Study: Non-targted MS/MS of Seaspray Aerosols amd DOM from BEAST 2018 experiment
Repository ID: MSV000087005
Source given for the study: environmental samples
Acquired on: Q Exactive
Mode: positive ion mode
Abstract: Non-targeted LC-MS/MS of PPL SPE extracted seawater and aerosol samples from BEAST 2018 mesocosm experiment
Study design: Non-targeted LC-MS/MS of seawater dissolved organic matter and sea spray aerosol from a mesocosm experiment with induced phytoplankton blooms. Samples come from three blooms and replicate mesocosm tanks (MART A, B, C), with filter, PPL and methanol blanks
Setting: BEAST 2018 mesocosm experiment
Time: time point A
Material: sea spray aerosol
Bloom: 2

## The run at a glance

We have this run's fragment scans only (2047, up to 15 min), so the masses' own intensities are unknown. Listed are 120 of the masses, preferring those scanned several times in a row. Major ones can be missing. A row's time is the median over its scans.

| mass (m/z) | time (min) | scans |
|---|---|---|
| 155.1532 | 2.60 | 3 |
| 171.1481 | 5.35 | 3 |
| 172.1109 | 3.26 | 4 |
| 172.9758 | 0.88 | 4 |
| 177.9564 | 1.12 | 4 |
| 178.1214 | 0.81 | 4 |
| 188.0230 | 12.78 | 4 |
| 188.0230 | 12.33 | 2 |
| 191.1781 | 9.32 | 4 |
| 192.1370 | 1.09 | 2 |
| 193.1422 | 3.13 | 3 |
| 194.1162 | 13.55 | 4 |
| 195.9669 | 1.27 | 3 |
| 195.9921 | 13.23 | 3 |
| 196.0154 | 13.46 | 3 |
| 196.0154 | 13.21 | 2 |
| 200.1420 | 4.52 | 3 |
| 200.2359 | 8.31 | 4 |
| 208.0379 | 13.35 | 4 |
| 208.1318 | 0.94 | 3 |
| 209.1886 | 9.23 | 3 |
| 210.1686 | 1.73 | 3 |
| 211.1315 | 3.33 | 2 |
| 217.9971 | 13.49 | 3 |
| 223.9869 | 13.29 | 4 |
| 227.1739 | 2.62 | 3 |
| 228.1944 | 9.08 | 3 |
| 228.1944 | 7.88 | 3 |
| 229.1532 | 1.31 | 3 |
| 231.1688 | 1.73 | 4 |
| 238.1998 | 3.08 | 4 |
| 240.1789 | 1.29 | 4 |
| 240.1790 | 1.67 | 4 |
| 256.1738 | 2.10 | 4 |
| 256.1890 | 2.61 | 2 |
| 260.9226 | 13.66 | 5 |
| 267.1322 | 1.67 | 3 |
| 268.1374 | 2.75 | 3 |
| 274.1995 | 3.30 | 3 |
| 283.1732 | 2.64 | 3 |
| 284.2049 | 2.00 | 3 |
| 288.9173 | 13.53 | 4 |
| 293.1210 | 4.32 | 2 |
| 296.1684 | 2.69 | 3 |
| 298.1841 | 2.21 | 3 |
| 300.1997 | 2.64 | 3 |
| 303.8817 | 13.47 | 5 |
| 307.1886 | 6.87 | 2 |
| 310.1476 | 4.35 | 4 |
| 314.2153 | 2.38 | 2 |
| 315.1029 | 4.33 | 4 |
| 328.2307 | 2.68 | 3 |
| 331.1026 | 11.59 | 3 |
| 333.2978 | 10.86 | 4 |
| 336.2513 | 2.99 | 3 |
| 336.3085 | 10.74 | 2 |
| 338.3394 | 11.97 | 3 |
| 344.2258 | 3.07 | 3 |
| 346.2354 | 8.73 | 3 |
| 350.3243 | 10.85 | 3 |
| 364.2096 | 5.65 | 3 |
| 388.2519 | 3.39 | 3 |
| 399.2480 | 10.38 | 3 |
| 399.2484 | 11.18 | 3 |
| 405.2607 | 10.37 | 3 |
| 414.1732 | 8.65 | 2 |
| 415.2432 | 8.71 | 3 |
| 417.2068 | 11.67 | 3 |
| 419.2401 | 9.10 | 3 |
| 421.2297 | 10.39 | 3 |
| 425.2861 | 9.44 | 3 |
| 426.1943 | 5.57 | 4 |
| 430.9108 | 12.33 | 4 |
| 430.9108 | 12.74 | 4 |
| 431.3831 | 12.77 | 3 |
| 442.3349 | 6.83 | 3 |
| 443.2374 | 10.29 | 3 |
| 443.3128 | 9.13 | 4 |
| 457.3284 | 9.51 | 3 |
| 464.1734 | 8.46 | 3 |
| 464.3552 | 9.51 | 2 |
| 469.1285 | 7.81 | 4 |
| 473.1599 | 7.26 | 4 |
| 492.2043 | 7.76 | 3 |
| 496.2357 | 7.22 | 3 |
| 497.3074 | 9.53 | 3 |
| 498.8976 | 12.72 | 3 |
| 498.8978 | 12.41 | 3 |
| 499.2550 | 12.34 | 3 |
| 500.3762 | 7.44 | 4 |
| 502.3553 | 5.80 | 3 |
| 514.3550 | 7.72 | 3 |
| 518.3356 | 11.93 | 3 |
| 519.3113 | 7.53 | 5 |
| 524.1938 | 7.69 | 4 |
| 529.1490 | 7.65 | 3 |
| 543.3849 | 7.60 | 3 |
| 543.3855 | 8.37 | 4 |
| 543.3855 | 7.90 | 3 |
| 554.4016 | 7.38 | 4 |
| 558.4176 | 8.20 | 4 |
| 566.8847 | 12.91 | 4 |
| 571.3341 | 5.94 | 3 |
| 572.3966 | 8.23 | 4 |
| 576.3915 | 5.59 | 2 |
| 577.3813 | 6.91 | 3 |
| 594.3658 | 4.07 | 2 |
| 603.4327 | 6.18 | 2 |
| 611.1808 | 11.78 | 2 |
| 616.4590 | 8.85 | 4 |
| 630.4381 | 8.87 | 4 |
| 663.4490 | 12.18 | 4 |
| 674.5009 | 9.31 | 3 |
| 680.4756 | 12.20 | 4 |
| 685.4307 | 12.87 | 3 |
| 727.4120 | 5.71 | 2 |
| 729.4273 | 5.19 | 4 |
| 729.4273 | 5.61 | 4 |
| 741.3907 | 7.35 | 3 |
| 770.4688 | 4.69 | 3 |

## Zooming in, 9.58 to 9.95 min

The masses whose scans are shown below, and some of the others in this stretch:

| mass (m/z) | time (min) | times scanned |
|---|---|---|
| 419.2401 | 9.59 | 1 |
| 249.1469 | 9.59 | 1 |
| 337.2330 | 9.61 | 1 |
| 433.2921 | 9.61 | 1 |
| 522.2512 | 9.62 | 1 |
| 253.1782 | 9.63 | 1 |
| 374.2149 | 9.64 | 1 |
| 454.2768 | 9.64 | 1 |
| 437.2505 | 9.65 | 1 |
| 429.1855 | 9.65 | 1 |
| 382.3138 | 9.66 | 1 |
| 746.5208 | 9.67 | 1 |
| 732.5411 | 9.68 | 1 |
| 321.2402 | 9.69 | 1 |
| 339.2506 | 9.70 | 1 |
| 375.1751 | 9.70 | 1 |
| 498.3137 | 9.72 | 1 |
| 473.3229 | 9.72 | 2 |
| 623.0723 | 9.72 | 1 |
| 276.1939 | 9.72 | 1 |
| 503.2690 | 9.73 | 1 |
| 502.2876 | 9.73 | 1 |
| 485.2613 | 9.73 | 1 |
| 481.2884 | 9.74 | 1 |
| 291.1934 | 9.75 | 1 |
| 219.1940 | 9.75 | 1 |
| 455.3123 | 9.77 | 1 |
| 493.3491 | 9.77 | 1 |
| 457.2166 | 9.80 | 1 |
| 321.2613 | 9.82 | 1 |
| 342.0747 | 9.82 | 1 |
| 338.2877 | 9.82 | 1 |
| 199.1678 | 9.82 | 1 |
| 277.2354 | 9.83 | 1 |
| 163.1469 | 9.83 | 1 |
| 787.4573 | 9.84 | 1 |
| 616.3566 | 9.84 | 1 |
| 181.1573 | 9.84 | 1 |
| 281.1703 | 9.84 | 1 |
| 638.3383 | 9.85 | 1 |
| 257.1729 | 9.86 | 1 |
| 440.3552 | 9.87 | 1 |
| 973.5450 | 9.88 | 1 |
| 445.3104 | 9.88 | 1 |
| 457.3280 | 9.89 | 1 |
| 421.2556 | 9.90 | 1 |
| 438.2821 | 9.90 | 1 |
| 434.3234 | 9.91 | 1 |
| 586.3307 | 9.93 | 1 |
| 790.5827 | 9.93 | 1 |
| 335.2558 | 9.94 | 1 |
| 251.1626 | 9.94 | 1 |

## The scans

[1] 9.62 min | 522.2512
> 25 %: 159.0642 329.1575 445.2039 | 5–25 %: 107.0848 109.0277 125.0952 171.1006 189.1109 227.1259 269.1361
C23H40NO12+; most likely C23H36O12 as [M+NH4]+. No structure assigned. Confidence 1.00. Class: Carboxylic acids and derivatives.
Peak formulas, by exact mass:
- m/z 107.0848 C8H11+
- m/z 109.0277 C6H5O2+
- m/z 125.0952 C8H13O+
- m/z 159.0642 C7H11O4+
- m/z 171.1006 C9H15O3+
- m/z 189.1109 C9H17O4+
- m/z 227.1259 C12H19O4+
- m/z 269.1361 C14H21O5+
- m/z 329.1575 C16H25O7+
- m/z 445.2039 C21H33O10+ (C2H7NO2 lost)

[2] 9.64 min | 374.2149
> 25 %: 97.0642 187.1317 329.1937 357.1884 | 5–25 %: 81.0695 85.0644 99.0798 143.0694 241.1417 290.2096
C18H32NO7+; most likely C18H28O7 as [M+NH4]+. No structure assigned. Confidence 0.75.
Peak formulas, by exact mass:
- m/z 81.0695 C6H9+
- m/z 85.0644 C5H9O+
- m/z 97.0642 C6H9O+
- m/z 99.0798 C6H11O+
- m/z 143.0694 C7H11O3+
- m/z 187.1317 C10H19O3+
- m/z 241.1417 C13H21O4+
- m/z 329.1937 C17H29O6+ (CH3NO lost)
- m/z 357.1884 C18H29O7+ (NH3 lost)

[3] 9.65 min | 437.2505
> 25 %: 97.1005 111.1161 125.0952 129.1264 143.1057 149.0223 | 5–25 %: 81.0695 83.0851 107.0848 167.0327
C24H37O7+; most likely C24H36O7 as [M+H]+. No structure assigned. Confidence 0.90.
Peak formulas, by exact mass:
- m/z 81.0695 C6H9+
- m/z 83.0851 C6H11+
- m/z 97.1005 C7H13+
- m/z 107.0848 C8H11+
- m/z 111.1161 C8H15+
- m/z 125.0952 C8H13O+
- m/z 129.1264 C8H17O+
- m/z 143.1057 C8H15O2+
- m/z 149.0223 C8H5O3+
- m/z 167.0327 C8H7O4+

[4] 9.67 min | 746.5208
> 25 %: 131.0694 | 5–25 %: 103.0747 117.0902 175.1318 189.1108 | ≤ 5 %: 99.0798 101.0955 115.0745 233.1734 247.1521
C36H76NO14+; most likely C36H72O14 as [M+NH4]+. No structure assigned. Confidence 0.74.
Peak formulas, by exact mass:
- m/z 103.0747 C5H11O2+
- m/z 115.0745 C6H11O2+
- m/z 117.0902 C6H13O2+
- m/z 131.0694 C6H11O3+
- m/z 175.1318 C9H19O3+
- m/z 189.1108 C9H17O4+
Chance of each structure for C36H72O14 [M+NH4]+:
- CC(O)COC(C)COC(C)COC(C)COC(C)COC(C)COC(C)COC(C)COC(C)COC(C)COC(C)COC(C)C(=O)O (in silico) (10%)
- CC(O)COC(C)COC(C)COC(C)COC(C)COC(C)COC(C)COC(C)COC(C)COC(C)COC(C)COCCC(=O)O (5%)
- something else (85%)

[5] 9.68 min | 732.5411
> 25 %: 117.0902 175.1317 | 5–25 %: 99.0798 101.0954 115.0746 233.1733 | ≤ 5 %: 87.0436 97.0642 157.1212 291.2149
Likely PPG (12), CC(O)COC(C)COC(C)COC(C)COC(C)COC(C)COC(C)COC(C)COC(C)COC(C)COC(C)COC(C)CO (C36H74O13, [M+NH4]+). Confidence 0.89. Class: Organooxygen compounds.
Peak formulas, by exact mass:
- m/z 99.0798 C6H11O+
- m/z 101.0954 C6H13O+
- m/z 115.0746 C6H11O2+
- m/z 117.0902 C6H13O2+
- m/z 175.1317 C9H19O3+
- m/z 233.1733 C12H25O4+
Chance of each structure for C36H74O13 [M+NH4]+:
- PPG (12), CC(O)COC(C)COC(C)COC(C)COC(C)COC(C)COC(C)COC(C)COC(C)COC(C)COC(C)COC(C)CO (89%)
- something else (11%)

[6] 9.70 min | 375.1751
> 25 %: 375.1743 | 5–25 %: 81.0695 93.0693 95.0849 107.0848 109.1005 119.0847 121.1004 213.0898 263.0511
C19H28NaO6+; most likely C19H28O6 as [M+Na]+. No structure assigned. Confidence 0.79.
Peak formulas, by exact mass:
- m/z 81.0695 C6H9+
- m/z 93.0693 C7H9+
- m/z 95.0849 C7H11+
- m/z 107.0848 C8H11+
- m/z 109.1005 C8H13+
- m/z 119.0847 C9H11+
- m/z 121.1004 C9H13+
- m/z 263.0511 C11H12NaO6+
- m/z 375.1743 precursor

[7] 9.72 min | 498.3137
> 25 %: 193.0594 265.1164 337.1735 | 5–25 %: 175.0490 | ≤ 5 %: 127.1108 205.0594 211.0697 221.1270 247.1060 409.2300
Best ion formula, uncertain: C25H44N3O7+. Confidence 0.53.
Peak formulas, by exact mass:
- m/z 175.0490 C9H7N2O2+
- m/z 193.0594 C9H9N2O3+
- m/z 247.1060 C13H15N2O3+
- m/z 265.1164 C13H17N2O4+
- m/z 337.1735 C17H25N2O5+

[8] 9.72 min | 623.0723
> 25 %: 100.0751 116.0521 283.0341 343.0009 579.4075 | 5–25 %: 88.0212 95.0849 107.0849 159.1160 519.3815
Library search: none. No formula scored well. Fragments with one fitting formula: 159.1160 C12H15+, 107.0849 C8H11+, 100.0751 C5H10NO+, 95.0849 C7H11+.

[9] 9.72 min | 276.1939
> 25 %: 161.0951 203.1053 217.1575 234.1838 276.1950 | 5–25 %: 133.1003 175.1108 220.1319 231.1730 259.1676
The ion is C17H26NO2+. Confidence 0.98.
Peak formulas, by exact mass:
- m/z 133.1003 C10H13+
- m/z 161.0951 C11H13O+
- m/z 175.1108 C12H15O+
- m/z 203.1053 C13H15O2+ (C4H11N lost)
- m/z 217.1575 C15H21O+ (C2H5NO lost)
- m/z 220.1319 C13H18NO2+ (C4H8 lost)
- m/z 231.1730 C16H23O+ (CH3NO lost)
- m/z 234.1838 C15H24NO+ (C2H2O lost)
- m/z 259.1676 C17H23O2+ (NH3 lost)
- m/z 276.1950 precursor

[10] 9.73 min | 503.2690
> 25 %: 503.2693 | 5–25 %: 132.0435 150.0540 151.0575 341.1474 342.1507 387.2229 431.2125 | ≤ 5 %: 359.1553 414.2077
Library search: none. No formula scored well.

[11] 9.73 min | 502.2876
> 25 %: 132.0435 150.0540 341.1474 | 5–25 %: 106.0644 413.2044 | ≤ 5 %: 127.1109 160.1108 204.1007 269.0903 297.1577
Best ion formula, uncertain: C27H40N3O6+. Confidence 0.61.
Peak formulas, by exact mass:
- m/z 106.0644 C7H8N+
- m/z 132.0435 C8H6NO+
- m/z 150.0540 C8H8NO2+
- m/z 269.0903 C15H13N2O3+
- m/z 341.1474 C19H21N2O4+
- m/z 413.2044 C23H29N2O5+ (C4H11NO lost)

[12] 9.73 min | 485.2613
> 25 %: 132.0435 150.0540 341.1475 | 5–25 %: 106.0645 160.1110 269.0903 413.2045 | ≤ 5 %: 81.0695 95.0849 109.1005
Best ion formula, uncertain: C27H37N2O6+. Confidence 0.61.
Peak formulas, by exact mass:
- m/z 106.0645 C7H8N+
- m/z 132.0435 C8H6NO+
- m/z 150.0540 C8H8NO2+
- m/z 160.1110 C11H14N+
- m/z 269.0903 C15H13N2O3+
- m/z 341.1475 C19H21N2O4+
- m/z 413.2045 C23H29N2O5+ (C4H8O lost)

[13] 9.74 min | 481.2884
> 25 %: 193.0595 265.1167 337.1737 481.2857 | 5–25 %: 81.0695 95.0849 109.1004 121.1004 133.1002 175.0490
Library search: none. Ranked ion formulas (unconfirmed): C25H41N2O7+ 0.21. Fragments with one fitting formula: 133.1002 C10H13+, 121.1004 C9H13+, 109.1004 C8H13+, 95.0849 C7H11+, 81.0695 C6H9+.

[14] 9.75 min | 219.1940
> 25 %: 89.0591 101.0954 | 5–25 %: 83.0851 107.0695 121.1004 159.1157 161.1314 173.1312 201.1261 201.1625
Tentatively 1-[2-(2-butoxyethoxy)ethoxy]butane, CCCCOCCOCCOCCCC or a related isomer (C12H26O3, [M+H]+). Confidence 0.50. Class: Organooxygen compounds.
Peak formulas, by exact mass:
- m/z 83.0851 C6H11+
- m/z 101.0954 C6H13O+
- m/z 107.0695 C4H11O3+
- m/z 121.1004 C9H13+

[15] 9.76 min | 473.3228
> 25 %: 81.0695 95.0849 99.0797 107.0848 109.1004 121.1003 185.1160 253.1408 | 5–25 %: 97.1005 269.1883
The ion is C29H45O5+. Confidence 0.98.
Peak formulas, by exact mass:
- m/z 81.0695 C6H9+
- m/z 95.0849 C7H11+
- m/z 97.1005 C7H13+
- m/z 99.0797 C6H11O+
- m/z 107.0848 C8H11+
- m/z 109.1004 C8H13+
- m/z 121.1003 C9H13+
- m/z 185.1160 C10H17O3+
- m/z 253.1408 C14H21O4+
- m/z 269.1883 C19H25O+

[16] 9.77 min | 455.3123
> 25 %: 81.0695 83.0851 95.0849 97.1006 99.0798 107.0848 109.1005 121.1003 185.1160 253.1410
The ion is C29H43O4+. Confidence 0.95.
Peak formulas, by exact mass:
- m/z 81.0695 C6H9+
- m/z 83.0851 C6H11+
- m/z 95.0849 C7H11+
- m/z 97.1006 C7H13+
- m/z 99.0798 C6H11O+
- m/z 107.0848 C8H11+
- m/z 109.1005 C8H13+
- m/z 121.1003 C9H13+
- m/z 185.1160 C10H17O3+
- m/z 253.1410 C14H21O4+

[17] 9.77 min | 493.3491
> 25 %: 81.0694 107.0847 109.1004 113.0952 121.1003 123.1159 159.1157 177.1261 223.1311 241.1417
The ion is best explained as C29H49O6+.
Peak formulas, by exact mass:
- m/z 81.0694 C6H9+
- m/z 107.0847 C8H11+
- m/z 109.1004 C8H13+
- m/z 113.0952 C7H13O+
- m/z 121.1003 C9H13+
- m/z 123.1159 C9H15+
- m/z 159.1157 C12H15+
- m/z 177.1261 C12H17O+
- m/z 223.1311 C13H19O3+
- m/z 241.1417 C13H21O4+

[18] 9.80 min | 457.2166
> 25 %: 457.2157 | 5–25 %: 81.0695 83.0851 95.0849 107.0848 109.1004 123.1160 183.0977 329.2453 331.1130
C24H34NaO7+; most likely C24H34O7 as [M+Na]+. No structure assigned. Confidence 0.94.
Peak formulas, by exact mass:
- m/z 81.0695 C6H9+
- m/z 83.0851 C6H11+
- m/z 95.0849 C7H11+
- m/z 107.0848 C8H11+
- m/z 109.1004 C8H13+
- m/z 123.1160 C9H15+
- m/z 183.0977 C8H16NaO3+
- m/z 329.2453 C22H33O2+
- m/z 331.1130 C16H20NaO6+
- m/z 457.2157 precursor

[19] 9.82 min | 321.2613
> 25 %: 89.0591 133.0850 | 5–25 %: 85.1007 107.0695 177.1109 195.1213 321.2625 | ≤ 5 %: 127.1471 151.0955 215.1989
The ion is C17H37O5+. Confidence 1.00. Class: Organooxygen compounds.
Peak formulas, by exact mass:
- m/z 85.1007 C6H13+
- m/z 107.0695 C4H11O3+
- m/z 151.0955 C6H15O4+
- m/z 195.1213 C8H19O5+
- m/z 321.2625 precursor

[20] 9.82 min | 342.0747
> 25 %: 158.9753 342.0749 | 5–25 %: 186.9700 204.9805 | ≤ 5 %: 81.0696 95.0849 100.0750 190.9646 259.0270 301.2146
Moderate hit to Propiconazole, CCCC1COC(Cn2cncn2)(c2ccc(Cl)cc2Cl)O1; C15H17Cl2N3O2 as [M+H]+. The formula is firmer than the structure. Class: Benzenoids > Benzene and substituted derivatives.
Peak formulas, by exact mass:
- m/z 158.9753 C7H5Cl2+
- m/z 186.9700 C8H5Cl2O+
- m/z 190.9646 C7H5Cl2O2+
- m/z 204.9805 C8H7Cl2O2+
- m/z 259.0270 C12H13Cl2O2+ (C3H5N3 lost)
- m/z 342.0749 precursor

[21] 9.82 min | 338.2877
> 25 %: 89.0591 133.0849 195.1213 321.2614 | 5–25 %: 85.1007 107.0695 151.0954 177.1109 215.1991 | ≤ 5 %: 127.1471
C17H40NO5+; most likely C17H36O5 as [M+NH4]+. No structure assigned. Confidence 1.00. Class: Organooxygen compounds.
Peak formulas, by exact mass:
- m/z 85.1007 C6H13+
- m/z 107.0695 C4H11O3+
- m/z 151.0954 C6H15O4+
- m/z 195.1213 C8H19O5+
- m/z 321.2614 C17H37O5+ (NH3 lost)
Chance of each structure for C17H36O5 [M+NH4]+:
- 2-[2-[2-(2-nonoxyethoxy)ethoxy]ethoxy]ethanol, CCCCCCCCCOCCOCCOCCOCCO (34%)
- 2-[2-[2-[2-(7-methyloctoxy)ethoxy]ethoxy]ethoxy]ethanol, CC(C)CCCCCCOCCOCCOCCOCCO (6%)
- something else (60%)

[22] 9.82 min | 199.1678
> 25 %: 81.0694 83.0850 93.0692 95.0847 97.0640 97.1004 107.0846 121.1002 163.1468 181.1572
Tentatively 5-Dodecanolide, CCCCCCCC1CCCC(=O)O1 (C12H22O2, [M+H]+). Confidence 0.61. Class: Lactones.
Peak formulas, by exact mass:
- m/z 81.0694 C6H9+
- m/z 83.0850 C6H11+
- m/z 93.0692 C7H9+
- m/z 95.0847 C7H11+
- m/z 97.0640 C6H9O+
- m/z 97.1004 C7H13+
- m/z 107.0846 C8H11+
- m/z 121.1002 C9H13+
- m/z 163.1468 C12H19+ (2 H2O lost)
- m/z 181.1572 C12H21O+ (H2O lost)
Chance of each structure for C12H22O2 [M+H]+:
- 5-Dodecanolide, CCCCCCCC1CCCC(=O)O1 (61%)
- gamma-Dodecalactone, CCCCCCCCC1CCC(=O)O1 (5%)
- 7-Hexyloxepan-2-one, CCCCCCC1CCCCC(=O)O1 (5%)
- something else (29%)

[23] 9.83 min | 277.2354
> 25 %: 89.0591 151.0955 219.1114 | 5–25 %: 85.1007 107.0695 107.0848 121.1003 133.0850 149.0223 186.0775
Tentatively 2-[2-(2-nonoxyethoxy)ethoxy]ethanol, CCCCCCCCCOCCOCCOCCO (C15H32O4, [M+H]+). Confidence 0.61.
Peak formulas, by exact mass:
- m/z 85.1007 C6H13+
- m/z 107.0695 C4H11O3+
- m/z 107.0848 C8H11+
- m/z 121.1003 C9H13+
- m/z 151.0955 C6H15O4+
Chance of each structure for C15H32O4 [M+H]+:
- 2-[2-(2-nonoxyethoxy)ethoxy]ethanol, CCCCCCCCCOCCOCCOCCO (61%)
- something else (39%)

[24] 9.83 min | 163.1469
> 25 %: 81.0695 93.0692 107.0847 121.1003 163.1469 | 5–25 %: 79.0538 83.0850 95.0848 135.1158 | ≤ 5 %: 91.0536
Appears at about the same time as scan 22, and the two masses fit one molecule, C12H22O2, as [M+H]+ there and [M+H-2H2O]+ here. So this ion is probably C12H19+.
Peak formulas, by exact mass:
- m/z 79.0538 C6H7+ (C6H12 lost)
- m/z 81.0695 C6H9+ (C6H10 lost)
- m/z 83.0850 C6H11+ (C6H8 lost)
- m/z 91.0536 C7H7+ (C5H12 lost)
- m/z 93.0692 C7H9+ (C5H10 lost)
- m/z 95.0848 C7H11+ (C5H8 lost)
- m/z 107.0847 C8H11+ (C4H8 lost)
- m/z 121.1003 C9H13+ (C3H6 lost)
- m/z 135.1158 C10H15+ (C2H4 lost)
- m/z 163.1469 precursor

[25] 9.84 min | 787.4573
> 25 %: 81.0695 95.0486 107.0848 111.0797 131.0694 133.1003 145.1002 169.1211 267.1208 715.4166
The ion is C44H67O12+. Confidence 1.00. Class: Organooxygen compounds.
Peak formulas, by exact mass:
- m/z 81.0695 C6H9+
- m/z 95.0486 C6H7O+
- m/z 107.0848 C8H11+
- m/z 111.0797 C7H11O+
- m/z 131.0694 C6H11O3+
- m/z 133.1003 C10H13+
- m/z 145.1002 C11H13+
- m/z 169.1211 C10H17O2+
- m/z 267.1208 C14H19O5+
- m/z 715.4166 C44H59O8+

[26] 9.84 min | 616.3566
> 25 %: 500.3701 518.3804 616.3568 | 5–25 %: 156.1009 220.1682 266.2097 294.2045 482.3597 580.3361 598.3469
C31H55NO9P+; most likely C31H54NO9P as [M+H]+. No structure assigned. Another ion of the same compound would help confirm this. Confidence 0.74.
Peak formulas, by exact mass:
- m/z 156.1009 C8H14NO2+
- m/z 220.1682 C14H22NO+
- m/z 266.2097 C16H28NO2+
- m/z 294.2045 C17H28NO3+
- m/z 518.3804 C31H52NO5+ (H3PO4 lost)
- m/z 580.3361 C31H51NO7P+ (2 H2O lost)
- m/z 598.3469 C31H53NO8P+ (H2O lost)
- m/z 616.3568 precursor

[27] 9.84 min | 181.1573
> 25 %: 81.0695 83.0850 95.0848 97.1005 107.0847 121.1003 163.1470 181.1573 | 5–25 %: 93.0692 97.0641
Comes out with scan 22, and together they fit one molecule, C12H22O2, as [M+H]+ there and [M+H-H2O]+ here. The ion is then C12H21O+.
Peak formulas, by exact mass:
- m/z 81.0695 C6H9+
- m/z 83.0850 C6H11+ (C6H10O lost)
- m/z 93.0692 C7H9+ (C5H12O lost)
- m/z 95.0848 C7H11+ (C5H10O lost)
- m/z 97.0641 C6H9O+ (C6H12 lost)
- m/z 97.1005 C7H13+ (C5H8O lost)
- m/z 107.0847 C8H11+ (C4H10O lost)
- m/z 121.1003 C9H13+ (C3H8O lost)
- m/z 163.1470 C12H19+ (H2O lost)
- m/z 181.1573 precursor

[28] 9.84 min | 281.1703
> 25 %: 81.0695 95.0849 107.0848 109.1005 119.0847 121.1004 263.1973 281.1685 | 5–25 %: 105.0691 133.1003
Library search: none. Ranked ion formulas (unconfirmed): C14H26NaO4+ 0.09. Fragments with one fitting formula: 109.1005 C8H13+, 95.0849 C7H11+, 81.0695 C6H9+.

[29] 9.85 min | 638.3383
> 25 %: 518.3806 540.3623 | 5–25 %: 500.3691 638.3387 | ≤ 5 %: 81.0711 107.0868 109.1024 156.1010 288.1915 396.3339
Comes out with scan 26, and together they fit one molecule, C31H54NO9P, as [M+H]+ there and [M+Na]+ here. So this ion is probably C31H54NNaO9P+.
Peak formulas, by exact mass:
- m/z 500.3691 C29H51NNaO4+
- m/z 540.3623 C31H51NNaO5+ (H3PO4 lost)
- m/z 638.3387 precursor

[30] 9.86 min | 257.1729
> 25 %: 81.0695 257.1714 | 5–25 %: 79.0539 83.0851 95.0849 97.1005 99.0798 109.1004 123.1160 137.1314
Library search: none. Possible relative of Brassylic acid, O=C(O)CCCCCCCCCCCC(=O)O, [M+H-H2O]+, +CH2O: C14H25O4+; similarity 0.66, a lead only. Ranked ion formulas (unconfirmed): C14H25O4+ 0.68. If C14H25O4+: fragment formulas: 137.1314 C10H17+, 123.1160 C9H15+, 109.1004 C8H13+, 99.0798 C6H11O+, 97.1005 C7H13+, 95.0849 C7H11+, 83.0851 C6H11+, 81.0695 C6H9+, 79.0539 C6H7+.

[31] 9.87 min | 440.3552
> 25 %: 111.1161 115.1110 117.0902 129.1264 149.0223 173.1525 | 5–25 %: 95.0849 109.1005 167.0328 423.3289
C22H50NO7+; most likely C22H46O7 as [M+NH4]+. No structure assigned. Confidence 0.95. Class: Organooxygen compounds.
Peak formulas, by exact mass:
- m/z 95.0849 C7H11+
- m/z 109.1005 C8H13+
- m/z 111.1161 C8H15+
- m/z 115.1110 C7H15O+
- m/z 117.0902 C6H13O2+
- m/z 129.1264 C8H17O+
- m/z 173.1525 C10H21O2+
- m/z 423.3289 C22H47O7+ (NH3 lost)
Chance of each structure for C22H46O7 [M+NH4]+:
- CCCCOCC(C)OCC(C)OCC(C)OCC(C)OCC(C)OCC(C)O (24%)
- CCCCOC(C)COC(C)COC(C)COC(C)COC(C)COC(C)CO (7%)
- something else (69%)

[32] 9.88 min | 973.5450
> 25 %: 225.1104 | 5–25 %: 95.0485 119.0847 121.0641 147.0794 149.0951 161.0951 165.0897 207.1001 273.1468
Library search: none. No formula scored well. Fragments with one fitting formula: 149.0951 C10H13O+, 121.0641 C8H9O+, 119.0847 C9H11+, 95.0485 C6H7O+.

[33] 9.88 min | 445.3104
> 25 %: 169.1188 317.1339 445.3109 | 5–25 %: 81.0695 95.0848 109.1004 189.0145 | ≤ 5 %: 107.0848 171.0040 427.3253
Appears at about the same time as scan 31, and the two masses fit one molecule, C22H46O7, as [M+NH4]+ there and [M+Na]+ here. That would make the ion C22H46NaO7+.

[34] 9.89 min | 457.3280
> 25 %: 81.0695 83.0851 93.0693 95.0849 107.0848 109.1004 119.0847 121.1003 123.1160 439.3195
The ion is C29H45O4+. Confidence 0.99.
Peak formulas, by exact mass:
- m/z 81.0695 C6H9+
- m/z 83.0851 C6H11+
- m/z 93.0693 C7H9+
- m/z 95.0849 C7H11+
- m/z 107.0848 C8H11+
- m/z 109.1004 C8H13+
- m/z 119.0847 C9H11+
- m/z 121.1003 C9H13+
- m/z 123.1160 C9H15+

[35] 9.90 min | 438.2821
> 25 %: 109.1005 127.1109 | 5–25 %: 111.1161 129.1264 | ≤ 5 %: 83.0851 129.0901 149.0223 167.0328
Best ion formula, uncertain: C24H40NO6+. Confidence 0.85.
Peak formulas, by exact mass:
- m/z 83.0851 C6H11+
- m/z 109.1005 C8H13+
- m/z 111.1161 C8H15+
- m/z 127.1109 C8H15O+
- m/z 129.1264 C8H17O+

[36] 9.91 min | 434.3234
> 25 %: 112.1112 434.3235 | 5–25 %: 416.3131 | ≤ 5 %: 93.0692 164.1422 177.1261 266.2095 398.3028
The ion is C26H44NO4+. Confidence 1.00. Class: Steroids and steroid derivatives.
Peak formulas, by exact mass:
- m/z 112.1112 C7H14N+
- m/z 416.3131 C26H42NO3+ (H2O lost)
- m/z 434.3235 precursor

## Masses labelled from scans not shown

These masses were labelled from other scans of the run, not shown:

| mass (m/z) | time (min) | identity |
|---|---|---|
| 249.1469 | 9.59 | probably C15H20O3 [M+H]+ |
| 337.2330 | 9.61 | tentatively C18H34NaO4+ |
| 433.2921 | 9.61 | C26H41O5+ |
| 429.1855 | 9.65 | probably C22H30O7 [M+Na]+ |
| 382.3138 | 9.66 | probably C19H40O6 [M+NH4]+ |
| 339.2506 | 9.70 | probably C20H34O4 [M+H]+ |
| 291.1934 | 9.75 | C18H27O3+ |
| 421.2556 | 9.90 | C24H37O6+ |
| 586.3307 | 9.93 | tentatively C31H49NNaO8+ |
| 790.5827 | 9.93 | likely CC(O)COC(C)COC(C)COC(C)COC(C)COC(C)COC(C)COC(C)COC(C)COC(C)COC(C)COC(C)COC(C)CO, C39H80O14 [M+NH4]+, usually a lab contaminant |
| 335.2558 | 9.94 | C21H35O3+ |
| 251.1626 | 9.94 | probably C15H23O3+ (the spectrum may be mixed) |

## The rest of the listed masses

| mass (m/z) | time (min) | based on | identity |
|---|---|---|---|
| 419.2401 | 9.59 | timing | probably [M+H-H2O]+ of the molecule that gives 437.2505 (C24H36O7) |
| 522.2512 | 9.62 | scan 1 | probably C23H36O12 [M+NH4]+ |
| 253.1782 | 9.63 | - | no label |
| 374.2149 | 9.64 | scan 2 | probably C18H28O7 [M+NH4]+ |
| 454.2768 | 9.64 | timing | probably [M+NH4]+ of the molecule that gives 437.2505 (C24H36O7) |
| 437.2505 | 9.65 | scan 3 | probably C24H36O7 [M+H]+ |
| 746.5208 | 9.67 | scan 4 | probably C36H72O14 [M+NH4]+ |
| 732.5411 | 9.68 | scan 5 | likely PPG (12), C36H74O13 [M+NH4]+, usually a lab contaminant |
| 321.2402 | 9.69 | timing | probably [M+H-H2O]+ of the molecule that gives 339.2506 (C20H34O4) |
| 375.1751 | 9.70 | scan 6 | probably C19H28O6 [M+Na]+ |
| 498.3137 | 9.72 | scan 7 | tentatively C25H44N3O7+ |
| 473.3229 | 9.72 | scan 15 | C29H45O5+ |
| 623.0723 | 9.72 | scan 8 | no label |
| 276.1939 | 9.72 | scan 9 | C17H26NO2+ |
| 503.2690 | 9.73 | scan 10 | no label |
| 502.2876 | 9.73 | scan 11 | tentatively C27H40N3O6+ |
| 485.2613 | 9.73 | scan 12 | tentatively C27H37N2O6+ |
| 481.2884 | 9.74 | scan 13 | no label |
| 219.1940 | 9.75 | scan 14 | tentatively 1-[2-(2-butoxyethoxy)ethoxy]butane or an isomer, C12H26O3 [M+H]+, usually a lab contaminant |
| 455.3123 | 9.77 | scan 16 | C29H43O4+ |
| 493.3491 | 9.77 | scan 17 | C29H49O6+ |
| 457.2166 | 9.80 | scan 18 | probably C24H34O7 [M+Na]+ |
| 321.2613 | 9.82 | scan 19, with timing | probably [M+H]+ of the molecule that gives 338.2877 (C17H36O5) |
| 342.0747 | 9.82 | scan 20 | tentatively Propiconazole or an isomer, C15H17Cl2N3O2 [M+H]+ |
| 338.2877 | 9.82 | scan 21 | probably C17H36O5 [M+NH4]+ |
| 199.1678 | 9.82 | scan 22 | tentatively 5-Dodecanolide, C12H22O2 [M+H]+ |
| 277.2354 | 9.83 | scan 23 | tentatively 2-[2-(2-nonoxyethoxy)ethoxy]ethanol, C15H32O4 [M+H]+, usually a lab contaminant |
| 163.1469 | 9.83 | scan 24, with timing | probably [M+H-2H2O]+ of the molecule that gives 199.1678 (tentatively 5-Dodecanolide) |
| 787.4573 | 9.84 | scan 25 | C44H67O12+ |
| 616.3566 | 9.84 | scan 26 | probably C31H54NO9P [M+H]+ |
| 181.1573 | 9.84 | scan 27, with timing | probably [M+H-H2O]+ of the molecule that gives 199.1678 (tentatively 5-Dodecanolide) |
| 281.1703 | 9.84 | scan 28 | no label |
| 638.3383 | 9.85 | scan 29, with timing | probably [M+Na]+ of the molecule that gives 616.3566 (C31H54NO9P) |
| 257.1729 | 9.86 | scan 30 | no label |
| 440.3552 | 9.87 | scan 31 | probably C22H46O7 [M+NH4]+ |
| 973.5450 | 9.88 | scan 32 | no label |
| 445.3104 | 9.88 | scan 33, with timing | probably [M+Na]+ of the molecule that gives 440.3552 (C22H46O7) |
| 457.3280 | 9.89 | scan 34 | C29H45O4+ |
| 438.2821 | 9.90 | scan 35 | tentatively C24H40NO6+ |
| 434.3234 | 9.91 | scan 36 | C26H44NO4+ |

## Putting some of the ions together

- At 9.65 min, 3 masses probably come from one molecule, C24H36O7: 437.2505 [M+H]+, 454.2768 [M+NH4]+ and 419.2401 [M+H-H2O]+.
- At 9.70 min, 2 masses probably come from one molecule, C20H34O4: 339.2506 [M+H]+ and 321.2402 [M+H-H2O]+.
- At 9.82 min, 2 masses probably come from one molecule, C17H36O5: 338.2877 [M+NH4]+ and 321.2613 [M+H]+.
- At 9.82 min, 3 masses probably come from one molecule, tentatively 5-Dodecanolide (C12H22O2): 199.1678 [M+H]+, 181.1573 [M+H-H2O]+ and 163.1469 [M+H-2H2O]+.
- At 9.84 min, 2 masses probably come from one molecule, C31H54NO9P: 616.3566 [M+H]+ and 638.3383 [M+Na]+.
- At 9.87 min, 2 masses probably come from one molecule, C22H46O7: 440.3552 [M+NH4]+ and 445.3104 [M+Na]+.